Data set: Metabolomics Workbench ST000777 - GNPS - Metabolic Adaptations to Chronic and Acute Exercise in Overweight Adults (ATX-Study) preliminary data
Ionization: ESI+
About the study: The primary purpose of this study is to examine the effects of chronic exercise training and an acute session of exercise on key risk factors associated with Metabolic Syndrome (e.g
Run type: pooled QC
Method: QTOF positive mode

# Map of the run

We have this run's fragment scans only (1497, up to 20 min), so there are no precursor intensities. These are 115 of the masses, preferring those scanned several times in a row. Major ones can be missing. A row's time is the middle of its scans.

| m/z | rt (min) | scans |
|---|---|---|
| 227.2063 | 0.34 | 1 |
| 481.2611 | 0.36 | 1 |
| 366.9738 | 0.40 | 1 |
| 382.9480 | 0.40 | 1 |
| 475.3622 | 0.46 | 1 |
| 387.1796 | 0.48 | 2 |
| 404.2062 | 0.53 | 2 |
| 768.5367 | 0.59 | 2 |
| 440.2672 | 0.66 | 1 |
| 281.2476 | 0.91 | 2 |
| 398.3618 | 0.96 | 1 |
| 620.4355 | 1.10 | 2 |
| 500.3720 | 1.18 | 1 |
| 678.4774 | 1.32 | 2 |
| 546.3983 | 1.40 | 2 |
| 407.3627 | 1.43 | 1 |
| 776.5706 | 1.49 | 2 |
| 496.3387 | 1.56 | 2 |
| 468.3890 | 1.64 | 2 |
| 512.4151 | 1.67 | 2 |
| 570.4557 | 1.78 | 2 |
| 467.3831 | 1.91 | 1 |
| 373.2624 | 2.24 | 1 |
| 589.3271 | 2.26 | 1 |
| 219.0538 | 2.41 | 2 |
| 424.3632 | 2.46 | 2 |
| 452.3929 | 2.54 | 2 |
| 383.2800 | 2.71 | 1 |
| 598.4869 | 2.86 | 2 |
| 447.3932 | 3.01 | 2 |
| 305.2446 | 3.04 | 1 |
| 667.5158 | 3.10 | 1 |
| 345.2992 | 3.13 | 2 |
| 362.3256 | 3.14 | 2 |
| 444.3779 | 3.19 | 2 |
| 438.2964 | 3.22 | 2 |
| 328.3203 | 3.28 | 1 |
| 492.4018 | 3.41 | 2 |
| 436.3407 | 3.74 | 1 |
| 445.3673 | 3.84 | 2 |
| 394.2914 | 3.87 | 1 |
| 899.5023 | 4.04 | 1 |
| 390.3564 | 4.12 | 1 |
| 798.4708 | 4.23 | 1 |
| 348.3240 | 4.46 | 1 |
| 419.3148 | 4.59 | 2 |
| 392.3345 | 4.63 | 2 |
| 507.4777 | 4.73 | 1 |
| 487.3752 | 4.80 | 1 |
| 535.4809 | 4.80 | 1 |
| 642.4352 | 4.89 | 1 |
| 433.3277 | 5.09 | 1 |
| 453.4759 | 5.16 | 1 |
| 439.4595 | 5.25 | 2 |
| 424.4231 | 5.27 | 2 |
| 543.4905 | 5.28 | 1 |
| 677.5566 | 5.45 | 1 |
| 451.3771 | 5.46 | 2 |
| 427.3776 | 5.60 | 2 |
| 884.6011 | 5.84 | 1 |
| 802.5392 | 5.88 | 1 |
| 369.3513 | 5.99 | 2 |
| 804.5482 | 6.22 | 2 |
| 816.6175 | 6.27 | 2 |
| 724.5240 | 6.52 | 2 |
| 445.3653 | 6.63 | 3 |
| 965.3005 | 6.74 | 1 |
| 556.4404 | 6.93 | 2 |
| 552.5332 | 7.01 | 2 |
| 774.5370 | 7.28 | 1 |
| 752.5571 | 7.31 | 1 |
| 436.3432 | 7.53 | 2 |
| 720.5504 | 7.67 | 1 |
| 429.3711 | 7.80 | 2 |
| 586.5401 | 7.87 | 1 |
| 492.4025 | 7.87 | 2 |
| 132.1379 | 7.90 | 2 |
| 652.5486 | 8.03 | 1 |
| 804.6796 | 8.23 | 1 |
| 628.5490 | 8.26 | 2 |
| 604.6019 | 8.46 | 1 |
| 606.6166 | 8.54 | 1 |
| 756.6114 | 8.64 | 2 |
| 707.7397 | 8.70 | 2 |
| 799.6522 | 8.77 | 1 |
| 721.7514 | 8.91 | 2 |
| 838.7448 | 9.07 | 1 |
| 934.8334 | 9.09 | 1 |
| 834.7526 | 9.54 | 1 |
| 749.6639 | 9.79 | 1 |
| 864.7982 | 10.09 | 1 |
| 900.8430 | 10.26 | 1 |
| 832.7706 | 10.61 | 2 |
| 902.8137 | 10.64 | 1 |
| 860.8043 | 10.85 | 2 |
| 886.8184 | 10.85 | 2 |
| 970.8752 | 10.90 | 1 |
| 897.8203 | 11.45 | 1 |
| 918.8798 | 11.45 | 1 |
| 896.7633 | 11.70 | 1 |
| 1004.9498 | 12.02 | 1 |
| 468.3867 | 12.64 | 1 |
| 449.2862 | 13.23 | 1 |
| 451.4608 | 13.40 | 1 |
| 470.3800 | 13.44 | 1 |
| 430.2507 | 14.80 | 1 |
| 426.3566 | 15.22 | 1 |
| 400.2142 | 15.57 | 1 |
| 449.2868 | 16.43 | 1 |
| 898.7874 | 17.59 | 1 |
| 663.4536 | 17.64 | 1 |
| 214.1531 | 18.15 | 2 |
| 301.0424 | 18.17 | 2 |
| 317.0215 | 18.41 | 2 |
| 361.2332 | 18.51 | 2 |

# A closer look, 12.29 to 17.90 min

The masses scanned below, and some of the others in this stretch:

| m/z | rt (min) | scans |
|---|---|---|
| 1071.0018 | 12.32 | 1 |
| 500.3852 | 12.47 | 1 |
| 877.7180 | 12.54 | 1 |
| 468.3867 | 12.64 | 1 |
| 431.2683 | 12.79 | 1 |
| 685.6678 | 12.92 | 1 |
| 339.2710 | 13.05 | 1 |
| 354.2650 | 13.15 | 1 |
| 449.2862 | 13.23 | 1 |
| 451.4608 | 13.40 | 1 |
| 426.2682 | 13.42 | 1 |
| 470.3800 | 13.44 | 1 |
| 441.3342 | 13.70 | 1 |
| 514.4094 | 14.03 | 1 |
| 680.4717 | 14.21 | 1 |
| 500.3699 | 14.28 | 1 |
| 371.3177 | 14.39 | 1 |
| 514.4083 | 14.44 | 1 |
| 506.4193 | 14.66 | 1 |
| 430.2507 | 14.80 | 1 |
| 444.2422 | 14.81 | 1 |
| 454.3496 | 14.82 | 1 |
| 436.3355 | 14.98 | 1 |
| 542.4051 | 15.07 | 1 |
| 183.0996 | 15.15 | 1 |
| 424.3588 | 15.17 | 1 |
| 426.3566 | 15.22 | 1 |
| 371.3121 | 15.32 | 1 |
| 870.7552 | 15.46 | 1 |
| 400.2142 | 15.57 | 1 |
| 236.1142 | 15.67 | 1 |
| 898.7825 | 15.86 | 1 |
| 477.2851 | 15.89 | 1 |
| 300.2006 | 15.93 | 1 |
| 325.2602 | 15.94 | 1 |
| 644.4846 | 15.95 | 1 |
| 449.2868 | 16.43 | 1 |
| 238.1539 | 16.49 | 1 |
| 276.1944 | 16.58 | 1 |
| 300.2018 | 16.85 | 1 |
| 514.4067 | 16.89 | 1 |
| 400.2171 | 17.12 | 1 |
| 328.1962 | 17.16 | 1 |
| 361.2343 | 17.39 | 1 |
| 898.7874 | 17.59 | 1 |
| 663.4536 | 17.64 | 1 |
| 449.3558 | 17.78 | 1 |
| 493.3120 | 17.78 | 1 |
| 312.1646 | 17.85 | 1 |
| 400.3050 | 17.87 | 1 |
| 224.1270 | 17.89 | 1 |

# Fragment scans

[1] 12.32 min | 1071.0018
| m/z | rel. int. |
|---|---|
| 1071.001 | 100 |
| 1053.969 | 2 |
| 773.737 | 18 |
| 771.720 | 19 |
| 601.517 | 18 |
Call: Likely formula C69H128O6 ([M+NH4]+, ion C69H132NO6+). (p = 0.90).
Peaks:
601.517 = C39H69O4+
771.720 = C51H95O4+
773.737 = C51H97O4+
1071.001 = C69H132NO6+ precursor

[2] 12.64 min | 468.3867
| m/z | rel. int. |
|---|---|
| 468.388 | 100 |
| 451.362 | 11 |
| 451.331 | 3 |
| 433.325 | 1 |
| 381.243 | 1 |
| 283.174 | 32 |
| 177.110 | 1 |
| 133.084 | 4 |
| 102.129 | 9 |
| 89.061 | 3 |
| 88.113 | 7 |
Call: Ion formula probably C24H54NO7+. The call may need more than this one scan. (p = 0.56).
Peaks:
283.174 = C12H27O7+
451.362 = C24H51O7+ (NH3 lost)
468.388 = C24H54NO7+ precursor

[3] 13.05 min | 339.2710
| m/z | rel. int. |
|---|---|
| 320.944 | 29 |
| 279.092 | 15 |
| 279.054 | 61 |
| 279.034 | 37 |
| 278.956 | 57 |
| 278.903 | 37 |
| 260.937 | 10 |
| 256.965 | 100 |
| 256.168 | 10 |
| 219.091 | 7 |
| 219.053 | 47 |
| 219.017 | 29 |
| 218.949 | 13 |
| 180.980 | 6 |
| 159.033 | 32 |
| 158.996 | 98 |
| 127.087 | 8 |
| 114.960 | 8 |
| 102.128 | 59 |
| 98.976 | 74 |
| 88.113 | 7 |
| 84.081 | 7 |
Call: Small ions: 127.087 C6H11N2O+, 102.128 C6H16N+, 88.113 C5H14N+, 84.081 C5H10N+. No formula scored well. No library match.

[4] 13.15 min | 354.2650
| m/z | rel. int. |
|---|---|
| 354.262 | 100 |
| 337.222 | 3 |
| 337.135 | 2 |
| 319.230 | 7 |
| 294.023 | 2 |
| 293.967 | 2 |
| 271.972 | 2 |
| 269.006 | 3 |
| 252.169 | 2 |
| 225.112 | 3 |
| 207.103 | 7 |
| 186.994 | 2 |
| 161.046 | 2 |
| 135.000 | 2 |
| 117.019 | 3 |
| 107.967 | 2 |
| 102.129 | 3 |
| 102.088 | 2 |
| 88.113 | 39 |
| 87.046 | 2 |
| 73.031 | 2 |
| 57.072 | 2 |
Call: Precursor loses H2O + NH3 to 319.230. Small ions: 117.019 C4H5O4+. No formula scored well. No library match.

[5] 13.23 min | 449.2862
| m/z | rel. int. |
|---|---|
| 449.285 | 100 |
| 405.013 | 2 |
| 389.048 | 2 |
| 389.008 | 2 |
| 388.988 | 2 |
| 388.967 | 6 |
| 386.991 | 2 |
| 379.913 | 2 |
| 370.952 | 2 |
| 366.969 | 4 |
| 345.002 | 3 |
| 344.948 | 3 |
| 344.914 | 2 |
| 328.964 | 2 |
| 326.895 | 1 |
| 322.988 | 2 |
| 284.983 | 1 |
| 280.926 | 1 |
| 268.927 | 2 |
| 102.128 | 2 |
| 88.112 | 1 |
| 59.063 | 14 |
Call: Small ions: 102.128 C6H16N+, 88.112 C5H14N+. No formula scored well. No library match.

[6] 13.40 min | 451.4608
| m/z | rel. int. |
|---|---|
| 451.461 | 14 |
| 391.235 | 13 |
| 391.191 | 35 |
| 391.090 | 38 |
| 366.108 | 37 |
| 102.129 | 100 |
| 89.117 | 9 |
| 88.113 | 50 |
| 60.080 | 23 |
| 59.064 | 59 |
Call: Small ions: 88.113 C5H14N+, 60.080 C3H10N+. No formula scored well. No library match.

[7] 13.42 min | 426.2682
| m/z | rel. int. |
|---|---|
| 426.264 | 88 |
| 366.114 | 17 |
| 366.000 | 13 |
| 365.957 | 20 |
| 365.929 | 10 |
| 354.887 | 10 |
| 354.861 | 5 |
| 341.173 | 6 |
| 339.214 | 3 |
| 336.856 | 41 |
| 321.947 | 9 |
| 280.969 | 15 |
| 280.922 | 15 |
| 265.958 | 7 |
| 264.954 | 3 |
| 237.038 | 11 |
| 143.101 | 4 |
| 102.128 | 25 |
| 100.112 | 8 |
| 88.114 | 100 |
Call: Small ions: 102.128 C6H16N+, 100.112 C6H14N+. No formula scored well. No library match.

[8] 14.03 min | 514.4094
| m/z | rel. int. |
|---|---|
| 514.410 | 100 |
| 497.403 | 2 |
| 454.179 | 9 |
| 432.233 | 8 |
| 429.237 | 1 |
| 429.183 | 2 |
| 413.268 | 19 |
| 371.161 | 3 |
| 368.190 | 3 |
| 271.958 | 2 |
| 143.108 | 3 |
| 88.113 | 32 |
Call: Small ions: 143.108 C8H15O2+, 88.113 C5H14N+. No formula scored well. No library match.

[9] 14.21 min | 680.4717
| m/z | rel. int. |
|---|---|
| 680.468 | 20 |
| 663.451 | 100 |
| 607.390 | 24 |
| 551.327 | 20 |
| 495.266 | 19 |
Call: Tentative formulas, best first: C35H72NO7P2+, score 0.08. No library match.

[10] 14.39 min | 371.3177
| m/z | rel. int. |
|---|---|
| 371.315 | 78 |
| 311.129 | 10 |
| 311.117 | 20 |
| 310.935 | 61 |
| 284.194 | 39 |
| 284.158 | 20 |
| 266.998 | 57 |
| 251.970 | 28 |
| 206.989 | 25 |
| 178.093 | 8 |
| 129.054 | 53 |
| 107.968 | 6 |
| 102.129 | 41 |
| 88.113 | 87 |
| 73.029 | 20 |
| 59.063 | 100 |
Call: Small ions: 102.129 C6H16N+, 73.029 C3H5O2+. No formula scored well. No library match.

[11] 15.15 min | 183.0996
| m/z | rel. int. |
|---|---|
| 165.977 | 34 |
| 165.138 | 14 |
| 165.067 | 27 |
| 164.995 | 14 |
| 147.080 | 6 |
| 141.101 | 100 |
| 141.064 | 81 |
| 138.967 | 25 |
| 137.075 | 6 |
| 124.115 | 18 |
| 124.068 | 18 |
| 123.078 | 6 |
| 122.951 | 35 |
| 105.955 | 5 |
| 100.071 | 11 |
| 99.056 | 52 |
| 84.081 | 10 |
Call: No formula scored well. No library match.

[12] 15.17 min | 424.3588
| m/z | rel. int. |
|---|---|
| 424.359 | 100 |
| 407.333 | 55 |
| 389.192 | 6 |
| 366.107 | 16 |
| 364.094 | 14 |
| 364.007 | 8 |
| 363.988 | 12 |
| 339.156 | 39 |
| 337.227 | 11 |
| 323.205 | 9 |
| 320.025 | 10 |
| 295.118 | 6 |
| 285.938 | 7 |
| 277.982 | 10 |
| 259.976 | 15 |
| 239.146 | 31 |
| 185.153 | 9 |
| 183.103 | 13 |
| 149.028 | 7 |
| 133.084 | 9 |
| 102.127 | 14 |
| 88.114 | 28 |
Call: Precursor loses NH3 to 407.333. Small ions: 102.127 C6H16N+. No formula scored well. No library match.

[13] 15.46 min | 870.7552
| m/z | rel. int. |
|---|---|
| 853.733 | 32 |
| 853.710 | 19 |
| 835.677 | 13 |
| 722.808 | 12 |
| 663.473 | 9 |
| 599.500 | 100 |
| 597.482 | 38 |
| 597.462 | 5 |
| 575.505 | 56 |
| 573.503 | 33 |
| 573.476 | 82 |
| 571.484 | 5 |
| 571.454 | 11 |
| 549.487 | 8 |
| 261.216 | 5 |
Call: Composition C55H100NO6+; not identified further. (p = 1.00).
Peaks:
549.487 = C35H65O4+
573.476 = C36H63NO4+•
575.505 = C37H67O4+
599.500 = C39H67O4+

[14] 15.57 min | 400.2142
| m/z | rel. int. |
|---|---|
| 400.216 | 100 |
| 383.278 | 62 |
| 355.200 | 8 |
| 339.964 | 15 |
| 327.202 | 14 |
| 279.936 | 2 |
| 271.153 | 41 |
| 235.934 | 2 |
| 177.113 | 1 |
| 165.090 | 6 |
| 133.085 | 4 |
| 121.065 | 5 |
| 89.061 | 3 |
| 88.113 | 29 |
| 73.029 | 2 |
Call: Small ions: 121.065 C8H9O+, 88.113 C5H14N+. No formula scored well. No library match.

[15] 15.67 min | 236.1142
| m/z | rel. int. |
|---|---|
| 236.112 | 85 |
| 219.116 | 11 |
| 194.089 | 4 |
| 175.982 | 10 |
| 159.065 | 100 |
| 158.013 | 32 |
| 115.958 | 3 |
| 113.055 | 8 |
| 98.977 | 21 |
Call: Likely triacetin, CC(=O)OCC(COC(C)=O)OC(C)=O or a close isomer (C9H14O6, [M+NH4]+). (p = 0.78).
Peaks:
159.065 = C7H11O4+ (C2H7NO2 lost)
236.112 = C9H18NO6+ precursor
Chance of each structure for C9H14O6 [M+NH4]+:
triacetin, CC(=O)OCC(COC(C)=O)OC(C)=O: 0.39
other: 0.61

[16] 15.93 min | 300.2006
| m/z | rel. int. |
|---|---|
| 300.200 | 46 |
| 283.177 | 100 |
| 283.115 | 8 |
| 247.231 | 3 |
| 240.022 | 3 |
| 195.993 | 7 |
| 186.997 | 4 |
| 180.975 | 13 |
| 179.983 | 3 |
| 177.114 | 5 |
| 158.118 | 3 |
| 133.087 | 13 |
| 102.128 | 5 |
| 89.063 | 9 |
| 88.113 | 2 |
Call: Ion formula probably C12H30NO7+. The call may need more than this one scan.

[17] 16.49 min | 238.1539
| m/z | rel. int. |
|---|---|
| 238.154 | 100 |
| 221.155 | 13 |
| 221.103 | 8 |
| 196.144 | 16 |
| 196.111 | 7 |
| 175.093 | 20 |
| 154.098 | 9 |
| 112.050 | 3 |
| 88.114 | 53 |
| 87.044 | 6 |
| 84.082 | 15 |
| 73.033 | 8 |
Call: Precursor loses C2H2O to 196.144. Small ions: 87.044 C4H7O2+, 84.082 C5H10N+. Often a marker: 84.082 (lysine or pipecolate immonium); isomers are possible. No formula scored well. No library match.

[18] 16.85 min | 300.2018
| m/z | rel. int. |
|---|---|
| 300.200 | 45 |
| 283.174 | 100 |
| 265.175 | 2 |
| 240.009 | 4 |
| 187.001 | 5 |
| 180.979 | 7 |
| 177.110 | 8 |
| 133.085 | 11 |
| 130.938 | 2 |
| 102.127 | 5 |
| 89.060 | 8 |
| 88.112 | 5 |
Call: Likely Hexaethylene glycol, OCCOCCOCCOCCOCCOCCO or a close isomer (C12H26O7, [M+NH4]+). (p = 0.80).
Peaks:
89.060 = C4H9O2+
133.085 = C6H13O3+
283.174 = C12H27O7+ (NH3 lost)
300.200 = C12H30NO7+ precursor
Chance of each structure for C12H26O7 [M+NH4]+:
Hexaethylene glycol, OCCOCCOCCOCCOCCOCCO: 0.46
other: 0.54

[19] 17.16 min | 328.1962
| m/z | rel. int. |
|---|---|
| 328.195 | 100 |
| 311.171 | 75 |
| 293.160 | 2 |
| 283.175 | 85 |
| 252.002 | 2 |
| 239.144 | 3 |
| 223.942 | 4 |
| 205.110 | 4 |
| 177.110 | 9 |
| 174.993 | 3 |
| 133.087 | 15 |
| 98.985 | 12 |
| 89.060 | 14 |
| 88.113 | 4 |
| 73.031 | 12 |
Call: Precursor loses NH3 to 311.171, CH3NO to 283.175. Tentative formulas, best first: C13H30NO8+, score 0.65. Top candidate: [M+NH4]+ of C13H26O8. If C13H30NO8+: fragment formulas: 311.171 C13H27O8+, 283.175 C12H27O7+, 89.060 C4H9O2+. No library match.

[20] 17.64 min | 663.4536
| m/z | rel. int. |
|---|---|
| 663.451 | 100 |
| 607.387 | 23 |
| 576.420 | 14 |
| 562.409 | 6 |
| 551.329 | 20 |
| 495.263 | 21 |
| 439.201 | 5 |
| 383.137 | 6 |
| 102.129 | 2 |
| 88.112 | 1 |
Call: Likely Tris(2,4-di-tert-butylphenyl)phosphate, CC(C)(C)c1ccc(OP(=O)(Oc2ccc(C(C)(C)C)cc2C(C)(C)C)Oc2ccc(C(C)(C)C)cc2C(C)(C)C)c(C(C)(C)C)c1 or a close isomer (C42H63O4P, [M+H]+). (p = 0.72).
Peaks:
439.201 = C26H32O4P+
495.263 = C30H40O4P+
551.329 = C34H48O4P+
607.387 = C38H56O4P+ (C4H8 lost)
663.451 = C42H64O4P+ precursor
Chance of each structure for C42H63O4P [M+H]+:
Tris(2,4-di-tert-butylphenyl)phosphate, CC(C)(C)c1ccc(OP(=O)(Oc2ccc(C(C)(C)C)cc2C(C)(C)C)Oc2ccc(C(C)(C)C)cc2C(C)(C)C)c(C(C)(C)C)c1: 0.19
tris(3,5-ditert-butylphenyl) phosphate, CC(C)(C)c1cc(OP(=O)(Oc2cc(C(C)(C)C)cc(C(C)(C)C)c2)Oc2cc(C(C)(C)C)cc(C(C)(C)C)c2)cc(C(C)(C)C)c1: 0.08
tris(2,5-ditert-butylphenyl) phosphate, CC(C)(C)c1ccc(C(C)(C)C)c(OP(=O)(Oc2cc(C(C)(C)C)ccc2C(C)(C)C)Oc2cc(C(C)(C)C)ccc2C(C)(C)C)c1: 0.06
tris(3,4-ditert-butylphenyl) phosphate, CC(C)(C)c1ccc(OP(=O)(Oc2ccc(C(C)(C)C)c(C(C)(C)C)c2)Oc2ccc(C(C)(C)C)c(C(C)(C)C)c2)cc1C(C)(C)C: 0.05
tris(2,3-ditert-butylphenyl) phosphate, CC(C)(C)c1cccc(OP(=O)(Oc2cccc(C(C)(C)C)c2C(C)(C)C)Oc2cccc(C(C)(C)C)c2C(C)(C)C)c1C(C)(C)C: 0.04
other: 0.58

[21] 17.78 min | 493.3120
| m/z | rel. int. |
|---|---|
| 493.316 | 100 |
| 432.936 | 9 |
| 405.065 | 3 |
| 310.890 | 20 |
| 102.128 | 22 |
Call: Ion formula probably C26H46NaO7+. This ion alone may not settle the call.

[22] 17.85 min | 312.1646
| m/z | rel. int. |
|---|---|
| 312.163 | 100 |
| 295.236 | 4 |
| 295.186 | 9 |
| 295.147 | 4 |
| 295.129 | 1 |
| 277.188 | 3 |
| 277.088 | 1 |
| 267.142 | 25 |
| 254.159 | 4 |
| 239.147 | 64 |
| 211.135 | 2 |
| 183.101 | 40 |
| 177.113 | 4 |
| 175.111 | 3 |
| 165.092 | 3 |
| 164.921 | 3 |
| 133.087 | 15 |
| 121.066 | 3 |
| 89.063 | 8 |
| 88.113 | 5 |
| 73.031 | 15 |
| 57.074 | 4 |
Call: Small ions: 133.087 C6H13O3+, 121.066 C8H9O+. Often a marker: 133.087 (polyethylene glycol unit); isomers are possible. No formula scored well. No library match.

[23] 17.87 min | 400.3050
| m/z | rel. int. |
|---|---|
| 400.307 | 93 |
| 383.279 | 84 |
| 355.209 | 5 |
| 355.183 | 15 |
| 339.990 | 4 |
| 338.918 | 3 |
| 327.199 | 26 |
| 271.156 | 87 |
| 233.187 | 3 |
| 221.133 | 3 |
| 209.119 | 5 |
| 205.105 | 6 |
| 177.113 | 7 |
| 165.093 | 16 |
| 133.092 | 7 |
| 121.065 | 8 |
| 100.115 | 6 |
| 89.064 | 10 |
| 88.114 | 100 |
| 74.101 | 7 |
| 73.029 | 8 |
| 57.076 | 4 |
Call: Ion formula probably C22H42NO5+. The call may need more than this one scan. (p = 0.71).
Peaks:
73.029 = C3H5O2+
121.065 = C8H9O+
271.156 = C14H23O5+
383.279 = C22H39O5+ (NH3 lost)
400.307 = C22H42NO5+ precursor
Chance of each structure for C22H38O5 [M+NH4]+:
Triton X-45(n=4), CC(C)(C)CC(C)(C)c1ccc(OCCOCCOCCOCCO)cc1: 0.26
other: 0.74

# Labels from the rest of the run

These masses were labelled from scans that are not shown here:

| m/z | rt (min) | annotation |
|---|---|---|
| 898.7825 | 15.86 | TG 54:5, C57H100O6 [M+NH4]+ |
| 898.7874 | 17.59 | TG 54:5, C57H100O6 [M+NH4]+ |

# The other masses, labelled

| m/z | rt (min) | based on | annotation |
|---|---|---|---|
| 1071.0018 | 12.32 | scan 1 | probably C69H128O6 [M+NH4]+ |
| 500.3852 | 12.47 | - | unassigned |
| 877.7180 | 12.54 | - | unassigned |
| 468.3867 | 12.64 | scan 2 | tentatively C24H54NO7+ |
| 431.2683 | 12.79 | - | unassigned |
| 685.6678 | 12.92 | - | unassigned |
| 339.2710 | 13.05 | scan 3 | unassigned |
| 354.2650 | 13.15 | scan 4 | unassigned |
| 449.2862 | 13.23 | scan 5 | unassigned |
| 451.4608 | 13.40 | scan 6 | unassigned |
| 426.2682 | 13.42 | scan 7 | unassigned |
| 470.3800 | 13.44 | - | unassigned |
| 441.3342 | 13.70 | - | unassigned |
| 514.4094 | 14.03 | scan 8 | unassigned |
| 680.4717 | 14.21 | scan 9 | unassigned |
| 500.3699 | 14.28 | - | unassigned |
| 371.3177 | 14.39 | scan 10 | unassigned |
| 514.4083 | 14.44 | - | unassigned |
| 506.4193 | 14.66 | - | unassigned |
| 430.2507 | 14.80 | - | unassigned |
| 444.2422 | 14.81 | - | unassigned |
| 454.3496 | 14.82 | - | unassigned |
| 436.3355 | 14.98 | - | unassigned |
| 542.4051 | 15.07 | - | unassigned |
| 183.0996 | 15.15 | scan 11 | unassigned |
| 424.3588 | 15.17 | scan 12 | unassigned |
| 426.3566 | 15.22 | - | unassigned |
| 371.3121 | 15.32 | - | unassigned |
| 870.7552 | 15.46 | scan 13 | C55H100NO6+ |
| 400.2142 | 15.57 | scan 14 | unassigned |
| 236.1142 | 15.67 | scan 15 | likely triacetin or an isomer, C9H14O6 [M+NH4]+ |
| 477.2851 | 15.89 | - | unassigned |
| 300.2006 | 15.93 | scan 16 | tentatively C12H30NO7+ |
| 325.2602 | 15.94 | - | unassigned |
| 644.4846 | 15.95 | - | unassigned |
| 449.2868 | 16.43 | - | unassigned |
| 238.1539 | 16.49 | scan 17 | unassigned |
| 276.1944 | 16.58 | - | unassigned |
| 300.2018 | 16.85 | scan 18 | likely Hexaethylene glycol or an isomer, C12H26O7 [M+NH4]+, usually a lab contaminant |
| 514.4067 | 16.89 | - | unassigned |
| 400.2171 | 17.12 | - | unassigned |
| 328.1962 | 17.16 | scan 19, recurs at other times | unassigned (perhaps background, or a peak's tail) |
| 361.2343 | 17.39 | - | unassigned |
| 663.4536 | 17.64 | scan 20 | likely Tris(2,4-di-tert-butylphenyl)phosphate or an isomer, C42H63O4P [M+H]+, usually a lab contaminant |
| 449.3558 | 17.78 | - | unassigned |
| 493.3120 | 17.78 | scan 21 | tentatively C26H46NaO7+ |
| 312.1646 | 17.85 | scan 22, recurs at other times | unassigned (perhaps background, or a peak's tail) |
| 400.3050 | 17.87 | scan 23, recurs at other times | tentatively C22H42NO5+ (perhaps background, or a peak's tail) |
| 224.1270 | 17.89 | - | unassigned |